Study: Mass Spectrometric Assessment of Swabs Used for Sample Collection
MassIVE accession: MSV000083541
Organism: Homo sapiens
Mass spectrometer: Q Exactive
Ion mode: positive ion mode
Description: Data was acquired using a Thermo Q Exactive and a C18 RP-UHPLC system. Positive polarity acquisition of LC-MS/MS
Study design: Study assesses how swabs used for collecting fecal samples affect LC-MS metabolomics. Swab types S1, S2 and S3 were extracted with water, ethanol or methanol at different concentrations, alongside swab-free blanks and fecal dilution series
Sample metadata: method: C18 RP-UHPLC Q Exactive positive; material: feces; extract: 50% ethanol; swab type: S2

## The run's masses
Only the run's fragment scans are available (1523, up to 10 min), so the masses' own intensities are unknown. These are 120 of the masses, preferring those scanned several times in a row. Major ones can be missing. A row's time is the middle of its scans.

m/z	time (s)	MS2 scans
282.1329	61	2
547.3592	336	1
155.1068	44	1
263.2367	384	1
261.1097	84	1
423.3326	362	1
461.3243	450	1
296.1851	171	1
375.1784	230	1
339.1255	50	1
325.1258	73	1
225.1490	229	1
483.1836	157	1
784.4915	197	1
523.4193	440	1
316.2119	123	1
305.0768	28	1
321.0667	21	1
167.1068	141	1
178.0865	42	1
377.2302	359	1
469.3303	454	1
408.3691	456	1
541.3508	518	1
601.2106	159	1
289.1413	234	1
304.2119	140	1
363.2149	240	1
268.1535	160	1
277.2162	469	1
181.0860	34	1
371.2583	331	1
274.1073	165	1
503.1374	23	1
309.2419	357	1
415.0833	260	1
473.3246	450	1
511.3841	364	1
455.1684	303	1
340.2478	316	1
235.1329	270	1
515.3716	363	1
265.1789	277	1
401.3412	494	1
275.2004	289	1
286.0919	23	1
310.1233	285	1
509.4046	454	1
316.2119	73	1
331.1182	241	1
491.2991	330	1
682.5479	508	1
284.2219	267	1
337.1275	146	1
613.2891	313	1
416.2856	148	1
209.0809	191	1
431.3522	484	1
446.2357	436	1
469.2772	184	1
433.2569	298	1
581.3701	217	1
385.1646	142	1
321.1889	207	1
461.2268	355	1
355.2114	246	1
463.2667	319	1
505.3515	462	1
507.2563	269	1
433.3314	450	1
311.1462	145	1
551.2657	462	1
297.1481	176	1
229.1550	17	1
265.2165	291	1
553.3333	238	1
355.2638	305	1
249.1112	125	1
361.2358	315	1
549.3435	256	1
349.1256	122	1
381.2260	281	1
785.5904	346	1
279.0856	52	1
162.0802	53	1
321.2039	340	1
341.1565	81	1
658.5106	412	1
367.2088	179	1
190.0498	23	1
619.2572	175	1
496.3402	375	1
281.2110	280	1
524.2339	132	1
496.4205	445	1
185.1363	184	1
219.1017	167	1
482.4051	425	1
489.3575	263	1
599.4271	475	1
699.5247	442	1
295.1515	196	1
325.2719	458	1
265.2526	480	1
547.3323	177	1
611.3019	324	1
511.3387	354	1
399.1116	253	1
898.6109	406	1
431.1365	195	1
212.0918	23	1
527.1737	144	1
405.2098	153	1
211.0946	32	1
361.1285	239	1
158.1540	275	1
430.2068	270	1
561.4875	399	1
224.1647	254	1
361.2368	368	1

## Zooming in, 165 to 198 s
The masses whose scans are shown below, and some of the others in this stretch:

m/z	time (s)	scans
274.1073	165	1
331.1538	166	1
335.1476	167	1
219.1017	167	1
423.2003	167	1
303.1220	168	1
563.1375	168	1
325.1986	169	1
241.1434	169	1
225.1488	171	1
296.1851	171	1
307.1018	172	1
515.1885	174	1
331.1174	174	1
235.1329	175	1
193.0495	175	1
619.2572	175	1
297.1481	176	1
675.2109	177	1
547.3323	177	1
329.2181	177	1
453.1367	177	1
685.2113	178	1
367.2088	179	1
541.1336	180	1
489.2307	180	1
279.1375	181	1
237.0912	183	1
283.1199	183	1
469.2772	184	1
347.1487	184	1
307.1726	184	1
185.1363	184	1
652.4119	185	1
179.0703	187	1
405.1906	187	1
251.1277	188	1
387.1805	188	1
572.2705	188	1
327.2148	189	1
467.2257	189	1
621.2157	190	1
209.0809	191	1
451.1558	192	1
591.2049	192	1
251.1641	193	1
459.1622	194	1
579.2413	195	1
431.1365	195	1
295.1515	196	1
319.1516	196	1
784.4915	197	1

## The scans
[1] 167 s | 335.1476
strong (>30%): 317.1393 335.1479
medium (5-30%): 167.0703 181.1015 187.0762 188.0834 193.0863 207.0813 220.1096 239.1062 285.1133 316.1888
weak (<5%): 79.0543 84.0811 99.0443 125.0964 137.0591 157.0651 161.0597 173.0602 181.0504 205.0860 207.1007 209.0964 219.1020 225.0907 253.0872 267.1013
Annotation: Ion formula probably C16H24NaO6+. A better scan would help confirm this. Confidence 0.63.
Annotated peaks: m/z 79.0543 C6H7+; m/z 99.0443 C5H7O2+; m/z 125.0964 C8H13O+; m/z 137.0591 C8H9O2+; m/z 157.0651 C11H9O+; m/z 161.0597 C10H9O2+; m/z 167.0703 C9H11O3+; m/z 173.0602 C11H9O2+; m/z 181.0504 C9H9O4+; m/z 181.1015 C14H13+; m/z 193.0863 C11H13O3+; m/z 205.0860 C12H13O3+; m/z 207.0813 C15H11O+; m/z 209.0964 C15H13O+; m/z 219.1020 C13H15O3+; m/z 220.1096 C13H16O3+•; m/z 225.0907 C15H13O2+; m/z 239.1062 C16H15O2+; m/z 335.1479 C16H24NaO6+ (precursor)

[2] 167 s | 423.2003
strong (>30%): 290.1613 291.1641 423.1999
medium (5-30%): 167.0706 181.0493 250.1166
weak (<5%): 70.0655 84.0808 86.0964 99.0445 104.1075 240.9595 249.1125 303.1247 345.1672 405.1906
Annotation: Ion formula probably C20H32NaO8+. A better scan would help confirm this.

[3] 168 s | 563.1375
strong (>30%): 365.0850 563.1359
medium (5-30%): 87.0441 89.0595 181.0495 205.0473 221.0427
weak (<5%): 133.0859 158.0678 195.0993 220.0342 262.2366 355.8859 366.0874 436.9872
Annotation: Tentatively COc1cc(C(=O)OCC2OC(Oc3c(OC)cc(C(=O)O)cc3OC)C(O)C(O)C2O)cc(OC)c1O or a related isomer (C24H28O14, [M+Na]+). Confidence 0.62. Class: Tannins.
Annotated peaks: m/z 87.0441 C4H7O2+; m/z 89.0595 C4H9O2+; m/z 133.0859 C6H13O3+; m/z 181.0495 C9H9O4+; m/z 205.0473 C9H10NaO4+; m/z 221.0427 C9H10NaO5+; m/z 365.0850 C15H18NaO9+; m/z 563.1359 C24H28NaO14+ (precursor)

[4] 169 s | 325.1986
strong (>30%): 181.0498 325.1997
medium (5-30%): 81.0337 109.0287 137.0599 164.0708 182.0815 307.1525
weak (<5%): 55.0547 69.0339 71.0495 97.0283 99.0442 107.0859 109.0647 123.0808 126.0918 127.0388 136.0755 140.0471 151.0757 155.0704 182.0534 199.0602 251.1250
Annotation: By mass alone: 126.0918 C7H12NO+, 123.0808 C8H11O+, 109.0287 C6H5O2+, 99.0442 C5H7O2+, 81.0337 C5H5O+, 69.0339 C4H5O+. No confident formula. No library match.

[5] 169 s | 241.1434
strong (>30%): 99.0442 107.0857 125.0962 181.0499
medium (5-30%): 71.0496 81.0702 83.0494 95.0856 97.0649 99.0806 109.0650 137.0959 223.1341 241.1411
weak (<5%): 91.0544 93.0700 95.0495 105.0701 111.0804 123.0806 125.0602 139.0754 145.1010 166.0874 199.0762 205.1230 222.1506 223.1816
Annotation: Ion C13H21O4+, likely [M+H]+ of C13H20O4; structure open. Confidence 0.85.
Candidates for C13H20O4 [M+H]+, with the chance of each: 6,6-dimethylundecane-2,5,7,10-tetrone, CC(=O)CCC(=O)C(C)(C)C(=O)CCC(C)=O (in silico) 9%; tridecane-2,5,9,12-tetrone, CC(=O)CCC(=O)CCCC(=O)CCC(C)=O 5%; tridecane-2,5,8,12-tetrone, CC(=O)CCCC(=O)CCC(=O)CCC(C)=O 3%; other 83%
Annotated peaks: m/z 71.0496 C4H7O+; m/z 81.0702 C6H9+; m/z 83.0494 C5H7O+; m/z 95.0856 C7H11+; m/z 97.0649 C6H9O+; m/z 99.0442 C5H7O2+; m/z 99.0806 C6H11O+; m/z 107.0857 C8H11+; m/z 109.0650 C7H9O+; m/z 125.0962 C8H13O+; m/z 137.0959 C9H13O+; m/z 223.1341 C13H19O3+ (H2O lost); m/z 241.1411 C13H21O4+ (precursor)

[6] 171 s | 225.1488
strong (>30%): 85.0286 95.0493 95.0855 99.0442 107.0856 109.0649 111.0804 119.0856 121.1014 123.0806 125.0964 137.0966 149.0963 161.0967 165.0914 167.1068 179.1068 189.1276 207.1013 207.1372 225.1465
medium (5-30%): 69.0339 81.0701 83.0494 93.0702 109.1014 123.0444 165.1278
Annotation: Ion C13H21O3+, likely [M+H]+ of C13H20O3; structure open. Confidence 0.89.
Annotated peaks: m/z 69.0339 C4H5O+; m/z 81.0701 C6H9+; m/z 83.0494 C5H7O+; m/z 85.0286 C4H5O2+; m/z 93.0702 C7H9+; m/z 95.0493 C6H7O+; m/z 95.0855 C7H11+; m/z 99.0442 C5H7O2+; m/z 107.0856 C8H11+; m/z 109.0649 C7H9O+; m/z 109.1014 C8H13+; m/z 111.0804 C7H11O+; m/z 119.0856 C9H11+; m/z 121.1014 C9H13+; m/z 123.0444 C7H7O2+; m/z 123.0806 C8H11O+; m/z 125.0964 C8H13O+; m/z 137.0966 C9H13O+ (C4H8O2 lost); m/z 149.0963 C10H13O+ (C3H8O2 lost); m/z 161.0967 C11H13O+; m/z 165.0914 C10H13O2+ (C3H8O lost); m/z 165.1278 C11H17O+ (C2H4O2 lost); m/z 167.1068 C10H15O2+ (C3H6O lost); m/z 179.1068 C11H15O2+ (C2H6O lost); m/z 189.1276 C13H17O+ (2 H2O lost); m/z 225.1465 C13H21O3+ (precursor)

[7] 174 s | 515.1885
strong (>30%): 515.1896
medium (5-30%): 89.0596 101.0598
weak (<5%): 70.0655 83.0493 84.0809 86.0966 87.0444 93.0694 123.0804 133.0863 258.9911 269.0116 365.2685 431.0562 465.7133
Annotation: By mass alone: 133.0863 C6H13O3+, 123.0804 C8H11O+, 101.0598 C5H9O2+, 89.0596 C4H9O2+, 87.0444 C4H7O2+, 86.0966 C5H12N+, 84.0809 C5H10N+, 83.0493 C5H7O+, 70.0655 C4H8N+. No confident formula. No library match.

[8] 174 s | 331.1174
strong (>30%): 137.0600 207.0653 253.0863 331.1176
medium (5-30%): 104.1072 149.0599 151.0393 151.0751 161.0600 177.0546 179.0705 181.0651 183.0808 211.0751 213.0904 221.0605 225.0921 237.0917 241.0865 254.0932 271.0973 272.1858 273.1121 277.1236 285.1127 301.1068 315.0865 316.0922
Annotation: Ion C18H19O6+, likely [M+H]+ of C18H18O6; structure open. Confidence 0.73.
Annotated peaks: m/z 137.0600 C8H9O2+; m/z 149.0599 C9H9O2+; m/z 151.0393 C8H7O3+; m/z 151.0751 C9H11O2+; m/z 161.0600 C10H9O2+; m/z 177.0546 C10H9O3+; m/z 179.0705 C10H11O3+; m/z 181.0651 C13H9O+; m/z 183.0808 C13H11O+; m/z 207.0653 C11H11O4+; m/z 211.0751 C14H11O2+; m/z 213.0904 C14H13O2+; m/z 221.0605 C15H9O2+; m/z 225.0921 C15H13O2+; m/z 237.0917 C16H13O2+ (C2H6O4 lost); m/z 241.0865 C15H13O3+ (C3H6O3 lost); m/z 253.0863 C16H13O3+ (C2H6O3 lost); m/z 254.0932 C16H14O3+•; m/z 271.0973 C16H15O4+ (C2H4O2 lost); m/z 273.1121 C16H17O4+ (C2H2O2 lost); m/z 285.1127 C17H17O4+ (CH2O2 lost); m/z 301.1068 C17H17O5+ (CH2O lost); m/z 315.0865 C17H15O6+ (CH4 lost); m/z 331.1176 C18H19O6+ (precursor)

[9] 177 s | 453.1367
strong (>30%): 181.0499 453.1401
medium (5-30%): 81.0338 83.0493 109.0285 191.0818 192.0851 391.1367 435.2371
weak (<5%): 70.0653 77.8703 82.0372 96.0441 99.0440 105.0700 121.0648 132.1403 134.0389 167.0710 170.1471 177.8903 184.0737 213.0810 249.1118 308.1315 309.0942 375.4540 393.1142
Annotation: By mass alone: 167.0710 C9H11O3+, 121.0648 C8H9O+, 109.0285 C6H5O2+, 105.0700 C8H9+, 99.0440 C5H7O2+, 83.0493 C5H7O+, 81.0338 C5H5O+, 70.0653 C4H8N+. No confident formula. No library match.

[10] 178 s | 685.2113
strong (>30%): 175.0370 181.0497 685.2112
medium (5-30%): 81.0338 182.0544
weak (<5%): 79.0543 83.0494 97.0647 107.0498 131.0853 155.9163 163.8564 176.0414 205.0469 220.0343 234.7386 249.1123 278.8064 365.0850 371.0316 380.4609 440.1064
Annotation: Ion C32H38NaO15+, likely [M+Na]+ of C32H38O15; structure open. A better scan would help confirm this. Confidence 0.72.
Annotated peaks: m/z 79.0543 C6H7+; m/z 81.0338 C5H5O+; m/z 83.0494 C5H7O+; m/z 175.0370 C8H8NaO3+; m/z 181.0497 C9H9O4+; m/z 205.0469 C9H10NaO4+; m/z 249.1123 C14H17O4+; m/z 365.0850 C15H18NaO9+; m/z 685.2112 C32H38NaO15+ (precursor)

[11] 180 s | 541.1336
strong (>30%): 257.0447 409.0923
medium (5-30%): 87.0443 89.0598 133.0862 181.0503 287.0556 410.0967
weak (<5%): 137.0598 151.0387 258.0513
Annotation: Ion C27H25O12+, likely [M+H]+ of C27H24O12; structure open. Confidence 0.84.
Annotated peaks: m/z 87.0443 C4H7O2+; m/z 89.0598 C4H9O2+; m/z 133.0862 C6H13O3+; m/z 137.0598 C8H9O2+; m/z 181.0503 C9H9O4+; m/z 257.0447 C14H9O5+; m/z 287.0556 C15H11O6+; m/z 409.0923 C22H17O8+

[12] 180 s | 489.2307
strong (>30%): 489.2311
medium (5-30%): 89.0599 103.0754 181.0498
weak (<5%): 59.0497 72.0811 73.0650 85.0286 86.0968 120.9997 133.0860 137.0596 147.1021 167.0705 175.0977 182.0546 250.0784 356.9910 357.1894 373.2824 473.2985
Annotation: By mass alone: 147.1021 C7H15O3+, 133.0860 C6H13O3+, 103.0754 C5H11O2+, 89.0599 C4H9O2+, 86.0968 C5H12N+, 85.0286 C4H5O2+, 73.0650 C4H9O+, 72.0811 C4H10N+, 59.0497 C3H7O+. No confident formula. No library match.

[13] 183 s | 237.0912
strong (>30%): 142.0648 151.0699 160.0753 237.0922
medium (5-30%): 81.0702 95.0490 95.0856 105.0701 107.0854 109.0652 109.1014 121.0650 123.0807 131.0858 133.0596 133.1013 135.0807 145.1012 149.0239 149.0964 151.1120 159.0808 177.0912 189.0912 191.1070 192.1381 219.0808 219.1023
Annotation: Composition C16H13O2+; not identified further. A better scan would help confirm this. Some main peaks are unassigned, so the spectrum may be mixed.

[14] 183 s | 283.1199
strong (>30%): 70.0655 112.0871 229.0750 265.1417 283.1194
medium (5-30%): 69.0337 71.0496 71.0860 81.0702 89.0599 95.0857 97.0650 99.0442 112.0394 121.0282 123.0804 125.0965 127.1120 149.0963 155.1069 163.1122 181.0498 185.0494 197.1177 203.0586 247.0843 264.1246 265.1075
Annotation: By mass alone: 163.1122 C11H15O+, 155.1069 C9H15O2+, 149.0963 C10H13O+, 127.1120 C8H15O+, 125.0965 C8H13O+, 123.0804 C8H11O+, 112.0871 C5H10N3+, 112.0394 C5H6NO2+, 99.0442 C5H7O2+, 97.0650 C6H9O+, 95.0857 C7H11+, 89.0599 C4H9O2+, 81.0702 C6H9+, 71.0860 C5H11+, 71.0496 C4H7O+, 70.0655 C4H8N+, 69.0337 C4H5O+. No confident formula. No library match.

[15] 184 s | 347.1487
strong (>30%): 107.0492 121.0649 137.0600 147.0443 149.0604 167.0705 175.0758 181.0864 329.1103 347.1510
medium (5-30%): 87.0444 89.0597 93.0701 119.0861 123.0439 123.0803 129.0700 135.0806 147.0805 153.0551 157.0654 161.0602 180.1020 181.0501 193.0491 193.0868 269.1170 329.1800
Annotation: Ion C19H23O6+, likely [M+H]+ of C19H22O6; structure open. Confidence 0.87.
Annotated peaks: m/z 87.0444 C4H7O2+; m/z 89.0597 C4H9O2+; m/z 93.0701 C7H9+; m/z 107.0492 C7H7O+; m/z 119.0861 C9H11+; m/z 121.0649 C8H9O+; m/z 123.0439 C7H7O2+; m/z 123.0803 C8H11O+; m/z 129.0700 C10H9+; m/z 135.0806 C9H11O+; m/z 137.0600 C8H9O2+; m/z 147.0443 C9H7O2+; m/z 147.0805 C10H11O+; m/z 149.0604 C9H9O2+; m/z 153.0551 C8H9O3+; m/z 157.0654 C11H9O+; m/z 161.0602 C10H9O2+; m/z 167.0705 C9H11O3+; m/z 175.0758 C11H11O2+; m/z 181.0501 C9H9O4+; m/z 181.0864 C10H13O3+; m/z 193.0491 C10H9O4+; m/z 193.0868 C11H13O3+; m/z 269.1170 C17H17O3+ (C2H6O3 lost); m/z 347.1510 C19H23O6+ (precursor)

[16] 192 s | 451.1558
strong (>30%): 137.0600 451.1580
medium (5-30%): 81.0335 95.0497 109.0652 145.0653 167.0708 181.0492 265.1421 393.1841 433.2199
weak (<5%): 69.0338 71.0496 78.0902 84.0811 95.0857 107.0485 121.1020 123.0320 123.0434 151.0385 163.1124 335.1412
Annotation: By mass alone: 167.0708 C9H11O3+, 163.1124 C11H15O+, 121.1020 C9H13+, 109.0652 C7H9O+, 95.0857 C7H11+, 95.0497 C6H7O+, 84.0811 C5H10N+, 81.0335 C5H5O+, 71.0496 C4H7O+, 69.0338 C4H5O+. No confident formula. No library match.

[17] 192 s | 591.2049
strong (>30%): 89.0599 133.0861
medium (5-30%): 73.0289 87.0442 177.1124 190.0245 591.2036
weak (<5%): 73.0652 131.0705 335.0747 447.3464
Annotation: Tentatively COc1cc(C(=O)OCC2OC(OCC(CO)Oc3ccc(CCCO)cc3OC)C(O)C(O)C2O)ccc1O or a related isomer (C27H36O13, [M+Na]+). Confidence 0.54.
Annotated peaks: m/z 73.0289 C3H5O2+; m/z 87.0442 C4H7O2+; m/z 89.0599 C4H9O2+; m/z 133.0861 C6H13O3+; m/z 177.1124 C8H17O4+; m/z 591.2036 C27H36NaO13+ (precursor)

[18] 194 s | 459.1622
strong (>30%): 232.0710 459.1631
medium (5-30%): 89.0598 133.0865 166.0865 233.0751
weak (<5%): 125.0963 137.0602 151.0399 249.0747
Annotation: [M+Na]+ of C22H28O9; best candidate, uncertain: COc1cc(C(O)C(CO)Oc2c(OC)cc(C=CCO)cc2OC)cc(OC)c1O. Confidence 0.50.
Candidates for C22H28O9 [M+Na]+, with the chance of each: COc1cc(C(O)C(CO)Oc2c(OC)cc(C=CCO)cc2OC)cc(OC)c1O 50%; other 50%
Annotated peaks: m/z 89.0598 C4H9O2+; m/z 133.0865 C6H13O3+; m/z 232.0710 C11H13NaO4+•; m/z 459.1631 C22H28NaO9+ (precursor)

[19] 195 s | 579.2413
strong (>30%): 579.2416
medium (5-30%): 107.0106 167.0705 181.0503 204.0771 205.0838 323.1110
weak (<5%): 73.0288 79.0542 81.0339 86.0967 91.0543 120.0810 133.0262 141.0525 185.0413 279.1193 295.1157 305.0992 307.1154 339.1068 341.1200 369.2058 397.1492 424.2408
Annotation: By mass alone: 120.0810 C8H10N+, 91.0543 C7H7+, 86.0967 C5H12N+, 81.0339 C5H5O+, 79.0542 C6H7+, 73.0288 C3H5O2+. No confident formula. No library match.

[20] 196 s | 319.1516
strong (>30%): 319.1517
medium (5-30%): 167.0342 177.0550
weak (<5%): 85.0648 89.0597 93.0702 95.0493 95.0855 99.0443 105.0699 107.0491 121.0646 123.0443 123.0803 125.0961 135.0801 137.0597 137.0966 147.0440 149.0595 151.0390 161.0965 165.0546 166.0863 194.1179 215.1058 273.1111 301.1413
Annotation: Ion C16H24NaO5+, likely [M+Na]+ of C16H24O5; structure open. Confidence 0.79.
Annotated peaks: m/z 85.0648 C5H9O+; m/z 89.0597 C4H9O2+; m/z 93.0702 C7H9+; m/z 95.0493 C6H7O+; m/z 95.0855 C7H11+; m/z 99.0443 C5H7O2+; m/z 105.0699 C8H9+; m/z 107.0491 C7H7O+; m/z 121.0646 C8H9O+; m/z 123.0443 C7H7O2+; m/z 123.0803 C8H11O+; m/z 125.0961 C8H13O+; m/z 135.0801 C9H11O+; m/z 137.0597 C8H9O2+; m/z 137.0966 C9H13O+; m/z 147.0440 C9H7O2+; m/z 149.0595 C9H9O2+; m/z 151.0390 C8H7O3+; m/z 161.0965 C11H13O+; m/z 165.0546 C9H9O3+; m/z 167.0342 C8H7O4+; m/z 177.0550 C10H9O3+; m/z 273.1111 C14H18NaO4+ (C2H6O lost); m/z 301.1413 C16H22NaO4+ (H2O lost); m/z 319.1517 C16H24NaO5+ (precursor)

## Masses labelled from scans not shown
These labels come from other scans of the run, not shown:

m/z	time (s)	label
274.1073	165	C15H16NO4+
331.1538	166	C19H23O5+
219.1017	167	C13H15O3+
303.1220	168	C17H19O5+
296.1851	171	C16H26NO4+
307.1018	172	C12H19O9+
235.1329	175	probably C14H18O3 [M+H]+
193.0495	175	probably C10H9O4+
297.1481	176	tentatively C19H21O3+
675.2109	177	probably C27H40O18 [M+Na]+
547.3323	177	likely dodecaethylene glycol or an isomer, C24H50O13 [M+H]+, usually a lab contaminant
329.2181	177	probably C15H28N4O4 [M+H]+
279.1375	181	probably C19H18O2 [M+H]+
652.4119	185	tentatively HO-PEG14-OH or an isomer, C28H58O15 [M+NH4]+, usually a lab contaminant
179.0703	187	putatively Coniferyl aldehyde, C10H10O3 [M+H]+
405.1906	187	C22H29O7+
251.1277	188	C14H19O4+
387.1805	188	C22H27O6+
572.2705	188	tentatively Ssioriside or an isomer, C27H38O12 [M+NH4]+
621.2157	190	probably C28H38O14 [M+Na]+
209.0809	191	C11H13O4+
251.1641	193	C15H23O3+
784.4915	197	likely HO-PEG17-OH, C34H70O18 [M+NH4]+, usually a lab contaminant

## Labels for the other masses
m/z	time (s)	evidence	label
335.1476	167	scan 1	tentatively C16H24NaO6+
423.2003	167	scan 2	tentatively C20H32NaO8+
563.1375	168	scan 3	tentatively COc1cc(C(=O)OCC2OC(Oc3c(OC)cc(C(=O)O)cc3OC)C(O)C(O)C2O)cc(OC)c1O or an isomer, C24H28O14 [M+Na]+
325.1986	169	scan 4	unlabelled
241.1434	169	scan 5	probably C13H20O4 [M+H]+
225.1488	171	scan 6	probably C13H20O3 [M+H]+
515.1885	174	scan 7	unlabelled
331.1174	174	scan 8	probably C18H18O6 [M+H]+
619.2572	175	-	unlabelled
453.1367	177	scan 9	unlabelled
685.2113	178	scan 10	probably C32H38O15 [M+Na]+
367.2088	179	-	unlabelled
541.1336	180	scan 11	probably C27H24O12 [M+H]+
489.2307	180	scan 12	unlabelled
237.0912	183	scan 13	probably C16H13O2+ (the spectrum may be mixed)
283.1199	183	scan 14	unlabelled
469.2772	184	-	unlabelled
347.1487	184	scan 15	probably C19H22O6 [M+H]+
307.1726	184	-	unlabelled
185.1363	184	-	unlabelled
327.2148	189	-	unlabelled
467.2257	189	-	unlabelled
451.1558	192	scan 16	unlabelled
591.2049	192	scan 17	tentatively COc1cc(C(=O)OCC2OC(OCC(CO)Oc3ccc(CCCO)cc3OC)C(O)C(O)C2O)ccc1O or an isomer, C27H36O13 [M+Na]+
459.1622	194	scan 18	tentatively COc1cc(C(O)C(CO)Oc2c(OC)cc(C=CCO)cc2OC)cc(OC)c1O, C22H28O9 [M+Na]+
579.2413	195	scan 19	unlabelled
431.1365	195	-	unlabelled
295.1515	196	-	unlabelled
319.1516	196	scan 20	probably C16H24O5 [M+Na]+